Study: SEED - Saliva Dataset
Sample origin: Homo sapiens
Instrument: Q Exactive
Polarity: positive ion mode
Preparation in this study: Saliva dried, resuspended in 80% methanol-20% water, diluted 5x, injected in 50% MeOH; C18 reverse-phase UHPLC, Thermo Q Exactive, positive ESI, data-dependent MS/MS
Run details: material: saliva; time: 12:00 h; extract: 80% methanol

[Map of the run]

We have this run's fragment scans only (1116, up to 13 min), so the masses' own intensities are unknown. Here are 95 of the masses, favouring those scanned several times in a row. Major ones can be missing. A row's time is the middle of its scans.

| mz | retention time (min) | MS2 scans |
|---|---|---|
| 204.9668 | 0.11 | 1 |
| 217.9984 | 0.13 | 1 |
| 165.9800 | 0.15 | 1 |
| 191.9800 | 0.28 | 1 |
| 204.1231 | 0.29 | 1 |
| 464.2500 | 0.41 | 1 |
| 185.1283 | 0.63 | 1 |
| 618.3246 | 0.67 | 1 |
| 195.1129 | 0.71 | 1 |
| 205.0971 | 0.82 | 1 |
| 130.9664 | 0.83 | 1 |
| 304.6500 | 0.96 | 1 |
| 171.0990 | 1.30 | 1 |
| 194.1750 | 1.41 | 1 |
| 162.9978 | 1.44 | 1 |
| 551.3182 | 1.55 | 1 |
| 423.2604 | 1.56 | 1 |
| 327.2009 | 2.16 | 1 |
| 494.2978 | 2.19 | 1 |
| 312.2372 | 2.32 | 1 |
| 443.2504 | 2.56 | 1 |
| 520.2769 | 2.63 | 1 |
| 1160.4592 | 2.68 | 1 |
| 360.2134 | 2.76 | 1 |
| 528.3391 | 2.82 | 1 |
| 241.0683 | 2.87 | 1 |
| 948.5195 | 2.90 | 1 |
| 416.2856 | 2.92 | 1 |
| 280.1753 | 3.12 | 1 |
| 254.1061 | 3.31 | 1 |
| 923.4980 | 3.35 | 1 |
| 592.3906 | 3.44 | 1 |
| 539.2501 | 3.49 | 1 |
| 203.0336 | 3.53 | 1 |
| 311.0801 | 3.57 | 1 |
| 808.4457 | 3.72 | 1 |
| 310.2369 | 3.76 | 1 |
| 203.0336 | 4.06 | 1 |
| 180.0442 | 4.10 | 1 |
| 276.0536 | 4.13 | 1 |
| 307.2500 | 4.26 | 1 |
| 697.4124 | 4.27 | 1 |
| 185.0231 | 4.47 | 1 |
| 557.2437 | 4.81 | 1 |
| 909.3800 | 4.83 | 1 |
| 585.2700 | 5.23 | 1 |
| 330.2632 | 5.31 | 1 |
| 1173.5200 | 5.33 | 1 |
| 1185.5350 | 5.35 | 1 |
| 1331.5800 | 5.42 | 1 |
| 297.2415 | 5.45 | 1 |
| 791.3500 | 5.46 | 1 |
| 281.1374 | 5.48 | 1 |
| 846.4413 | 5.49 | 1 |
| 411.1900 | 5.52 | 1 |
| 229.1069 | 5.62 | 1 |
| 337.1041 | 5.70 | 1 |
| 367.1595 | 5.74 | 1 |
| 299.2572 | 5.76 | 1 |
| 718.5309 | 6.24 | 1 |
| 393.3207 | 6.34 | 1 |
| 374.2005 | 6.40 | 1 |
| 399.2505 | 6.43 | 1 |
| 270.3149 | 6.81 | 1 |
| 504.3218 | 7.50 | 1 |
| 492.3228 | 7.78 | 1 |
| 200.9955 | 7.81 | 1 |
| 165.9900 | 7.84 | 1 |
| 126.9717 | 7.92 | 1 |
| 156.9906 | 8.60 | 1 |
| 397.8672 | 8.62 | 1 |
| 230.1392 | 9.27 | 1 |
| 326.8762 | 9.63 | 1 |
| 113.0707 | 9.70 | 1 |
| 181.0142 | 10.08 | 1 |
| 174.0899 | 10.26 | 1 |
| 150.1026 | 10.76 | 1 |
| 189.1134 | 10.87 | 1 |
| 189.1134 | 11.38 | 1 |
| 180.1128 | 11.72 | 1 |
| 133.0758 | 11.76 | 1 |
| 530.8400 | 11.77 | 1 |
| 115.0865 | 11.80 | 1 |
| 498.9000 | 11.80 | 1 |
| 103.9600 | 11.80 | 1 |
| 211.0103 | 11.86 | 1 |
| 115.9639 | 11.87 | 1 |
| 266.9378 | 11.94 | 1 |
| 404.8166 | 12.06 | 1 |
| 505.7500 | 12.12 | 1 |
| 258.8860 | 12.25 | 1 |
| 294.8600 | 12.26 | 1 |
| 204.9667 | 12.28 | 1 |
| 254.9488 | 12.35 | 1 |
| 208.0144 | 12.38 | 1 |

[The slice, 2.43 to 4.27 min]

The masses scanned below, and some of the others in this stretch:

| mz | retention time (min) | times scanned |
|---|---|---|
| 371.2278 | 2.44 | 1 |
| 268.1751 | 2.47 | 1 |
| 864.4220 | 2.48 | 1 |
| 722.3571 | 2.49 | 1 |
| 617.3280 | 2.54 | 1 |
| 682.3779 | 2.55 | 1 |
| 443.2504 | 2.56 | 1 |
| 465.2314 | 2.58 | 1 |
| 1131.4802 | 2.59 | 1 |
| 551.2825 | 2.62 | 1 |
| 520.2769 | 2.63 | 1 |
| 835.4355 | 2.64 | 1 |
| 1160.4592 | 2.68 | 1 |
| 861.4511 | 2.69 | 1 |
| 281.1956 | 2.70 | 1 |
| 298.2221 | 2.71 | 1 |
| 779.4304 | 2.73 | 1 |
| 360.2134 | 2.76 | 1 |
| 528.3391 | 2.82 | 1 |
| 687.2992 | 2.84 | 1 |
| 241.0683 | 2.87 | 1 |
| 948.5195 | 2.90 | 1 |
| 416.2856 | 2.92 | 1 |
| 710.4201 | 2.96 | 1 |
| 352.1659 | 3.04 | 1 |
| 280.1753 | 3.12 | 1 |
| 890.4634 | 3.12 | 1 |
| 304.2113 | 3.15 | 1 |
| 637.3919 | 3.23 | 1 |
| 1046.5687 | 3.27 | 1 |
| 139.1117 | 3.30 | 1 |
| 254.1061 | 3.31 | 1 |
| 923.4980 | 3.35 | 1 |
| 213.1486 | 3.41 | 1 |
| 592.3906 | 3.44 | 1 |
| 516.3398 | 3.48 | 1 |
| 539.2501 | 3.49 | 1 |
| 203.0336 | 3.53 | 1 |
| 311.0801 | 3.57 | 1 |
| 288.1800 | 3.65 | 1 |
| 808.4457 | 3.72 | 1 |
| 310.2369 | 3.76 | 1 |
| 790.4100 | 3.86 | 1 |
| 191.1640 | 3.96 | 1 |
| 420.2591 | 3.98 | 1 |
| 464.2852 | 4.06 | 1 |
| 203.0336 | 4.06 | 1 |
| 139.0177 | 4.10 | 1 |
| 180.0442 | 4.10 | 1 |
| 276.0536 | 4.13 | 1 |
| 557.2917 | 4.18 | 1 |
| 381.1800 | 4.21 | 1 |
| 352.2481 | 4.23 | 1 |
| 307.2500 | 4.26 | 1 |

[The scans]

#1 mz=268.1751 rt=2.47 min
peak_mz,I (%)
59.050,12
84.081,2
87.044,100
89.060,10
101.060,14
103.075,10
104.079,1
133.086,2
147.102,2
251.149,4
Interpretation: Tentative composition C11H26NO6+.
Peaks:
103.075 = C5H11O2+
101.060 = C5H9O2+
89.060 = C4H9O2+
87.044 = C4H7O2+
59.050 = C3H7O+

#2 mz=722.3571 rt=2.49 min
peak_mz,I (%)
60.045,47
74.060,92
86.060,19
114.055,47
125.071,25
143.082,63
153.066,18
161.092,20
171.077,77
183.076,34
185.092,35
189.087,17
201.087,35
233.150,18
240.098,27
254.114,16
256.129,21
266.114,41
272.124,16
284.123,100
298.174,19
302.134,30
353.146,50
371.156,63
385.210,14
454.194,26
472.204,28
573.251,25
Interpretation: Ion C29H52N7O14+, likely [M+H]+ of C29H51N7O14; structure open. Likely class: Carboxylic acids and derivatives.
Peaks:
284.123 = C12H18N3O5+
201.087 = C8H13N2O4+
185.092 = C8H13N2O3+
183.076 = C8H11N2O3+
171.077 = C7H11N2O3+
161.092 = C6H13N2O3+
153.066 = C7H9N2O2+
143.082 = C6H11N2O2+
125.071 = C6H9N2O+
114.055 = C5H8NO2+
86.060 = C4H8NO+
74.060 = C3H8NO+
60.045 = C2H6NO+

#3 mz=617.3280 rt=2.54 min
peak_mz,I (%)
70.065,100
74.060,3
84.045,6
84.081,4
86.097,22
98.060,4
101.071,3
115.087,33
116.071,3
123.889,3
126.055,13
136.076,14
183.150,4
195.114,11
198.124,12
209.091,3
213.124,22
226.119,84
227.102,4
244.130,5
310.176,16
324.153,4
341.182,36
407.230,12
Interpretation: Ion C30H45N6O8+, likely [M+H]+ of C30H44N6O8; structure open. Likely class: Polypeptides.
Peaks:
407.230 = C20H31N4O5+
341.182 = C15H25N4O5+
310.176 = C15H24N3O4+
244.130 = C10H18N3O4+
227.102 = C10H15N2O4+
226.119 = C10H16N3O3+
213.124 = C10H17N2O3+
198.124 = C9H16N3O2+
195.114 = C10H15N2O2+
183.150 = C10H19N2O+
136.076 = C8H10NO+
126.055 = C6H8NO2+
115.087 = C5H11N2O+
86.097 = C5H12N+
84.045 = C4H6NO+
70.065 = C4H8N+

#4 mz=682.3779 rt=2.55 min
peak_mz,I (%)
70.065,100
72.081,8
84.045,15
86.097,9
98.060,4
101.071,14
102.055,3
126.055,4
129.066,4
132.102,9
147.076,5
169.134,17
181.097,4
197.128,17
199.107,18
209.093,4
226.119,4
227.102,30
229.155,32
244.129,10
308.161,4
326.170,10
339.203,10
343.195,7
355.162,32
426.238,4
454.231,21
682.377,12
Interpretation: Ion C31H52N7O10+, likely [M+H]+ of C31H51N7O10; structure open. Likely class: Carboxylic acids and derivatives.
Peaks:
682.377 = C31H52N7O10+ precursor
454.231 = C20H32N5O7+
355.162 = C15H23N4O6+
244.129 = C10H18N3O4+
229.155 = C11H21N2O3+
227.102 = C10H15N2O4+
209.093 = C10H13N2O3+
199.107 = C9H15N2O3+
197.128 = C10H17N2O2+
169.134 = C9H17N2O+
147.076 = C5H11N2O3+
132.102 = C6H14NO2+
129.066 = C5H9N2O2+
126.055 = C6H8NO2+
101.071 = C4H9N2O+
98.060 = C5H8NO+
86.097 = C5H12N+
84.045 = C4H6NO+
72.081 = C4H10N+
70.065 = C4H8N+

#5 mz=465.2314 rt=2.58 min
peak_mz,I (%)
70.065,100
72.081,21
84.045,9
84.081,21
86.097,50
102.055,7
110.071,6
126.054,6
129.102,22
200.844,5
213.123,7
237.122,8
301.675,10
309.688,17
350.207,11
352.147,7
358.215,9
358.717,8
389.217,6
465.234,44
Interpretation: Ion C20H34N4NaO7+, likely [M+Na]+ of C20H34N4O7; structure open. This scan alone may not settle the call.
Peaks:
465.234 = C20H34N4NaO7+ precursor
352.147 = C14H23N3NaO6+
350.207 = C18H28N3O4+
213.123 = C10H17N2O3+
129.102 = C6H13N2O+
126.054 = C6H8NO2+
110.071 = C5H8N3+
102.055 = C4H8NO2+
86.097 = C5H12N+
84.081 = C5H10N+
84.045 = C4H6NO+
72.081 = C4H10N+
70.065 = C4H8N+
Chance of each structure for C20H34N4O7 [M+Na]+:
CCC(C)C(NC(=O)C1CCCN1C(=O)C(NC(=O)C(N)CC(=O)O)C(C)C)C(=O)O (in silico) 0.06
CC(C)CC(NC(=O)C1CCCN1C(=O)C(NC(=O)C(N)CC(=O)O)C(C)C)C(=O)O (in silico) 0.04
not listed 0.90

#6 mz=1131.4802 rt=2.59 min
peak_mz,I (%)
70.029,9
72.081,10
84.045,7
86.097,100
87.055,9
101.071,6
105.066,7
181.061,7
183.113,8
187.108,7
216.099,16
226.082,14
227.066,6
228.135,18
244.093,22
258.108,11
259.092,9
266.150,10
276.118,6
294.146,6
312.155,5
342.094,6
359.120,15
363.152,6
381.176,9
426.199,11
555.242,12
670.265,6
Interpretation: Low-mass fragments fit 105.066 C3H9N2O2+, 101.071 C4H9N2O+, 87.055 C3H7N2O+, 86.097 C5H12N+, 84.045 C4H6NO+, 72.081 C4H10N+, 70.029 C3H4NO+. Formula: undetermined. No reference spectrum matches.

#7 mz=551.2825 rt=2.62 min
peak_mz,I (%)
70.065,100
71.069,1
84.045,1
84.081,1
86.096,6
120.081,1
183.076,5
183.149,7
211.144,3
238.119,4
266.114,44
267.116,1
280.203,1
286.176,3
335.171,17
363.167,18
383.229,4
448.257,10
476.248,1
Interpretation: Ion C25H39N6O8+, likely [M+H]+ of C25H38N6O8; structure open. Likely class: Polypeptides.
Peaks:
448.257 = C22H34N5O5+
383.229 = C18H31N4O5+
363.167 = C17H23N4O5+
266.114 = C12H16N3O4+
238.119 = C11H16N3O3+
183.149 = C10H19N2O+
183.076 = C8H11N2O3+
86.096 = C5H12N+
70.065 = C4H8N+

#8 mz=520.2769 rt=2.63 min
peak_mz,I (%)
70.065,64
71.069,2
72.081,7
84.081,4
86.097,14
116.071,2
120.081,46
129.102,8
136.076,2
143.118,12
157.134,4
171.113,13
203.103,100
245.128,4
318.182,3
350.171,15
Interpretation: Ion C25H38N5O7+, likely [M+H]+ of C25H37N5O7; structure open. Likely class: Polypeptides.
Peaks:
350.171 = C17H24N3O5+
203.103 = C8H15N2O4+
171.113 = C8H15N2O2+
143.118 = C7H15N2O+
129.102 = C6H13N2O+
120.081 = C8H10N+
86.097 = C5H12N+
72.081 = C4H10N+
70.065 = C4H8N+
Chance of each structure for C25H37N5O7 [M+H]+:
CC(N)C(=O)NC(C(=O)NC(Cc1ccccc1)C(=O)N1CCCC1C(=O)NC(CO)C(=O)O)C(C)C (in silico) 0.14
not listed 0.86

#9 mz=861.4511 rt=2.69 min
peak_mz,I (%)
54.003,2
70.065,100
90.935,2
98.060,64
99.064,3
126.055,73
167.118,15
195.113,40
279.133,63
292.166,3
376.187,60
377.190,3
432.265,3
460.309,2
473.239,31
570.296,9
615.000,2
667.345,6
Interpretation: Ion C44H61N8O10+, likely [M+H]+ of C44H60N8O10; structure open.
Peaks:
279.133 = C14H19N2O4+
195.113 = C10H15N2O2+
167.118 = C9H15N2O+
126.055 = C6H8NO2+
98.060 = C5H8NO+
70.065 = C4H8N+
Chance of each structure for C44H60N8O10 [M+H]+:
O=C(O)C(Cc1ccc(O)cc1)NC(=O)C1CCCN1C(=O)C1CCCN1C(=O)C1CCCN1C(=O)C1CCCN1C(=O)C1CCCN1C(=O)C1CCCN1C(=O)C1CCCN1 (in silico) 0.22
not listed 0.78

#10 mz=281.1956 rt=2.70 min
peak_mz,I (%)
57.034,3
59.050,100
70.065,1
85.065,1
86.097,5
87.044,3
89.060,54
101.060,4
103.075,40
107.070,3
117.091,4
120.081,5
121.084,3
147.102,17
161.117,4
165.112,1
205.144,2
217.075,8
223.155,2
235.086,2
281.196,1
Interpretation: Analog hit: 2,5,8,11,14-Pentaoxahexadecan-16-ol | COCCOCCOCCOCCOCCO | [M+H]+ | delta +28.0313 | +C2H4. Formula C13H28O6, [M+H]+. Treat the relationship as a lead only.
Peaks:
281.196 = C13H29O6+ precursor
205.144 = C10H21O4+
161.117 = C8H17O3+
147.102 = C7H15O3+
117.091 = C6H13O2+
103.075 = C5H11O2+
89.060 = C4H9O2+
87.044 = C4H7O2+
59.050 = C3H7O+

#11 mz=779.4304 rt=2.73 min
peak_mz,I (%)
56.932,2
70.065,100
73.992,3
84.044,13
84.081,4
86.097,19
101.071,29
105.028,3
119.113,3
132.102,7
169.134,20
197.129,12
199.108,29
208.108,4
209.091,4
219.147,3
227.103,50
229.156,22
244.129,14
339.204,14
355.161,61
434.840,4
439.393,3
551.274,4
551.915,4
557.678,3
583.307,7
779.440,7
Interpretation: Ion C36H59N8O11+, likely [M+H]+ of C36H58N8O11; structure open.
Peaks:
229.156 = C11H21N2O3+
208.108 = C10H14N3O2+
199.108 = C9H15N2O3+
197.129 = C10H17N2O2+
169.134 = C9H17N2O+
132.102 = C6H14NO2+
101.071 = C4H9N2O+
86.097 = C5H12N+
84.081 = C5H10N+
84.044 = C4H6NO+
70.065 = C4H8N+

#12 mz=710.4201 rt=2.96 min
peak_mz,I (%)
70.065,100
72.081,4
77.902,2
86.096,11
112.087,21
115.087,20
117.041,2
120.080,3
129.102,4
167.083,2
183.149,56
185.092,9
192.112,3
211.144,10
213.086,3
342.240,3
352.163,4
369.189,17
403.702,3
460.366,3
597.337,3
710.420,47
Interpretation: Low-mass fragments fit 115.087 C5H11N2O+, 86.096 C5H12N+, 70.065 C4H8N+. Formula: undetermined. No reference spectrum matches.

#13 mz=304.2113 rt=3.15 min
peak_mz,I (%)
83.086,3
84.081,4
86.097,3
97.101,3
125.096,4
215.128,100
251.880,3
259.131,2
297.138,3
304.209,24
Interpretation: Ion C15H30NO5+, likely [M]+ of C15H30NO5; structure open.
Peaks:
304.209 = C15H30NO5+ precursor
215.128 = C11H19O4+
84.081 = C5H10N+
Chance of each structure for C15H30NO5 [M]+:
C[N+](C)(CCO)CCOC(=O)CCCCCCCC(=O)O (in silico) 0.18
not listed 0.82

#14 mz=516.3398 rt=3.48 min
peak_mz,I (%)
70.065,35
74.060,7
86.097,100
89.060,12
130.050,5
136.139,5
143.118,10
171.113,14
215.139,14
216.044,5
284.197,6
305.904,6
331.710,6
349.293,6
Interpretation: Ion C24H46N5O7+, likely [M+H]+ of C24H45N5O7; structure open. Likely class: Carboxylic acids and derivatives. This scan alone may not settle the call.
Peaks:
284.197 = C14H26N3O3+
215.139 = C10H19N2O3+
171.113 = C8H15N2O2+
143.118 = C7H15N2O+
130.050 = C5H8NO3+
86.097 = C5H12N+
74.060 = C3H8NO+
70.065 = C4H8N+

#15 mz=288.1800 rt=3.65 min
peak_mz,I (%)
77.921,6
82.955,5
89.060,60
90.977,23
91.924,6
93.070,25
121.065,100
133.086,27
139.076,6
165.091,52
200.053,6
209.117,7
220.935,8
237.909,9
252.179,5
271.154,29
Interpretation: [M+NH4]+ of C14H22O5, probably 2-[2-[2-(2-phenoxyethoxy)ethoxy]ethoxy]ethanol, OCCOCCOCCOCCOc1ccccc1. Likely class: Phenol ethers.
Peaks:
271.154 = C14H23O5+
209.117 = C12H17O3+ from *CCOCCOCCOc1ccccc1
139.076 = C8H11O2+ from *OCCOc1ccccc1
133.086 = C6H13O3+ from *CCOCCOCCO
121.065 = C8H9O+ from *CCOc1ccccc1
93.070 = C7H9+
89.060 = C4H9O2+ from *CCOCCO
Chance of each structure for C14H22O5 [M+NH4]+:
2-[2-[2-(2-phenoxyethoxy)ethoxy]ethoxy]ethanol, OCCOCCOCCOCCOc1ccccc1 0.74
not listed 0.26

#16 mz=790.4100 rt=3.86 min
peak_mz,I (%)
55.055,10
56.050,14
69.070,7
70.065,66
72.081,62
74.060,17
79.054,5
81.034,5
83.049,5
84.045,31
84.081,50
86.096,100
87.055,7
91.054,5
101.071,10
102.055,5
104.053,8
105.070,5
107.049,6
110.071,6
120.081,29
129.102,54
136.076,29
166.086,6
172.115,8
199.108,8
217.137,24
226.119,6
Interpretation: Low-mass fragments fit 120.081 C8H10N+, 102.055 C4H8NO2+, 101.071 C4H9N2O+, 87.055 C3H7N2O+, 86.096 C5H12N+, 84.081 C5H10N+, 84.045 C4H6NO+, 79.054 C6H7+, 74.060 C3H8NO+, 72.081 C4H10N+, 70.065 C4H8N+, 69.070 C5H9+, 56.050 C3H6N+, 55.055 C4H7+. Formula: undetermined. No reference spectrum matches.

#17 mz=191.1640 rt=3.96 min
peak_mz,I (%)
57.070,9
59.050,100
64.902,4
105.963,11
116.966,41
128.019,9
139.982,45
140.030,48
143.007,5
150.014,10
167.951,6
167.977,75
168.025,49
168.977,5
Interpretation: Ion C10H23O3+, likely [M+H]+ of C10H22O3; structure open. Much of the strong signal is not assigned to this ion.

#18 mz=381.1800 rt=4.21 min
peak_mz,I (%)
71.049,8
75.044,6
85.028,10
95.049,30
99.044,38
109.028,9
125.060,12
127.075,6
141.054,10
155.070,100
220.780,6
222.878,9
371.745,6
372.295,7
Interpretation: Low-mass fragments fit 125.060 C7H9O2+, 85.028 C4H5O2+, 75.044 C3H7O2+, 71.049 C4H7O+. Formula: undetermined. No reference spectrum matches.

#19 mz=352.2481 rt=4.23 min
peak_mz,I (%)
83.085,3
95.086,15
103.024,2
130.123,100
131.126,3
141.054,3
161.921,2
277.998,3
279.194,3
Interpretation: Tentative composition C20H34NO4+.
Peaks:
130.123 = C7H16NO+
95.086 = C7H11+

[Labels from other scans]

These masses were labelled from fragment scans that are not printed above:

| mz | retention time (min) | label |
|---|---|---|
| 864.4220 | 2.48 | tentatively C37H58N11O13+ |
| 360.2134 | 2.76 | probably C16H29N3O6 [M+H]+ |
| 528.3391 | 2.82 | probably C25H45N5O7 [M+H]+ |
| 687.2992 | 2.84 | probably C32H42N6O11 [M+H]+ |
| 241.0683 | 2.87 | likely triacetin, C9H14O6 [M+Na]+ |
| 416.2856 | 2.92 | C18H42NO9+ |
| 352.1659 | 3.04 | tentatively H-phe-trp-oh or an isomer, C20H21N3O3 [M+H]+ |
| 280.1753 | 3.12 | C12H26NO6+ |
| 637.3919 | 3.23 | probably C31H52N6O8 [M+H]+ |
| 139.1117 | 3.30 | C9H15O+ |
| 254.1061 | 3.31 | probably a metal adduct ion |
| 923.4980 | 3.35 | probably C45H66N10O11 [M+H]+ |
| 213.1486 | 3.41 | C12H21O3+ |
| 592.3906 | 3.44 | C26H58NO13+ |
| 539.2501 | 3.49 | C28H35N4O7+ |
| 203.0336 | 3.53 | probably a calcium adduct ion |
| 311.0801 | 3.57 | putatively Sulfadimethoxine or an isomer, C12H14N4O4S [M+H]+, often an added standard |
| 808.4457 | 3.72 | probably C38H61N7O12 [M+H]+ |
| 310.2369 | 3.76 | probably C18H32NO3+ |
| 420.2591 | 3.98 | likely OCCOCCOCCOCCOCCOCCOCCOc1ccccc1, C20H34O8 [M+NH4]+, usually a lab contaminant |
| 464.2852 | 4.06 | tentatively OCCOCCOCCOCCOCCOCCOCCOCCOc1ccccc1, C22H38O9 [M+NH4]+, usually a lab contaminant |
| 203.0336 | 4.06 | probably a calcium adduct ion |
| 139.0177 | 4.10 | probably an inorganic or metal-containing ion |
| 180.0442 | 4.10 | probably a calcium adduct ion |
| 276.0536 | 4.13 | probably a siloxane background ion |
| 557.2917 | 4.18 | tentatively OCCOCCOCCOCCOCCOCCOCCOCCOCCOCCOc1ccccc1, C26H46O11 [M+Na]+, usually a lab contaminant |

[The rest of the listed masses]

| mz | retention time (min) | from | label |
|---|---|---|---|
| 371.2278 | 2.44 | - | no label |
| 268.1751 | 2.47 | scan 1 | tentatively C11H26NO6+ |
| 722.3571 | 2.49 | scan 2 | probably C29H51N7O14 [M+H]+ |
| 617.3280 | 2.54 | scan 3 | probably C30H44N6O8 [M+H]+ |
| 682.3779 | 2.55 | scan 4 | probably C31H51N7O10 [M+H]+ |
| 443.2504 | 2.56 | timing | probably [M+H]+ of the molecule that gives 465.2314 (C20H34N4O7) |
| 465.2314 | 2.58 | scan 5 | probably C20H34N4O7 [M+Na]+ |
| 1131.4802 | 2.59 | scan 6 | no label |
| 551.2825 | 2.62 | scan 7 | probably C25H38N6O8 [M+H]+ |
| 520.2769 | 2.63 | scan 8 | probably C25H37N5O7 [M+H]+ |
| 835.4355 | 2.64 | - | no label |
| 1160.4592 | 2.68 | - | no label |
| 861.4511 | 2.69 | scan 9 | probably C44H60N8O10 [M+H]+ |
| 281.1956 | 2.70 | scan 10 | probably C13H28O6 [M+H]+ |
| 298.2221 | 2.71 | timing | probably [M+NH4]+ of the molecule that gives 281.1956 (C13H28O6) |
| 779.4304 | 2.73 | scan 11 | probably C36H58N8O11 [M+H]+ |
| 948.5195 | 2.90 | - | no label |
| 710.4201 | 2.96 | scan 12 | no label |
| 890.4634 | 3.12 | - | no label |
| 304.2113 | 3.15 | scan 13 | probably C15H30NO5 [M]+ |
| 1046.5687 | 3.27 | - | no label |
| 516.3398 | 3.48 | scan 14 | probably C24H45N5O7 [M+H]+ |
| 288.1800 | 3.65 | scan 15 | likely 2-[2-[2-(2-phenoxyethoxy)ethoxy]ethoxy]ethanol, C14H22O5 [M+NH4]+, usually a lab contaminant |
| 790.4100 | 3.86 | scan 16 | no label |
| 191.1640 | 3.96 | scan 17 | probably C10H22O3 [M+H]+ (the spectrum may be mixed) |
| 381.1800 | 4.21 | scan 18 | no label |
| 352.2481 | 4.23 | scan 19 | tentatively C20H34NO4+ |
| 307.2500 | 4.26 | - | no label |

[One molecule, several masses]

- At 2.58 min, 2 masses probably come from one molecule, C20H34N4O7: 465.2314 [M+Na]+ and 443.2504 [M+H]+.
- At 2.70 min, 2 masses probably come from one molecule, C13H28O6: 281.1956 [M+H]+ and 298.2221 [M+NH4]+.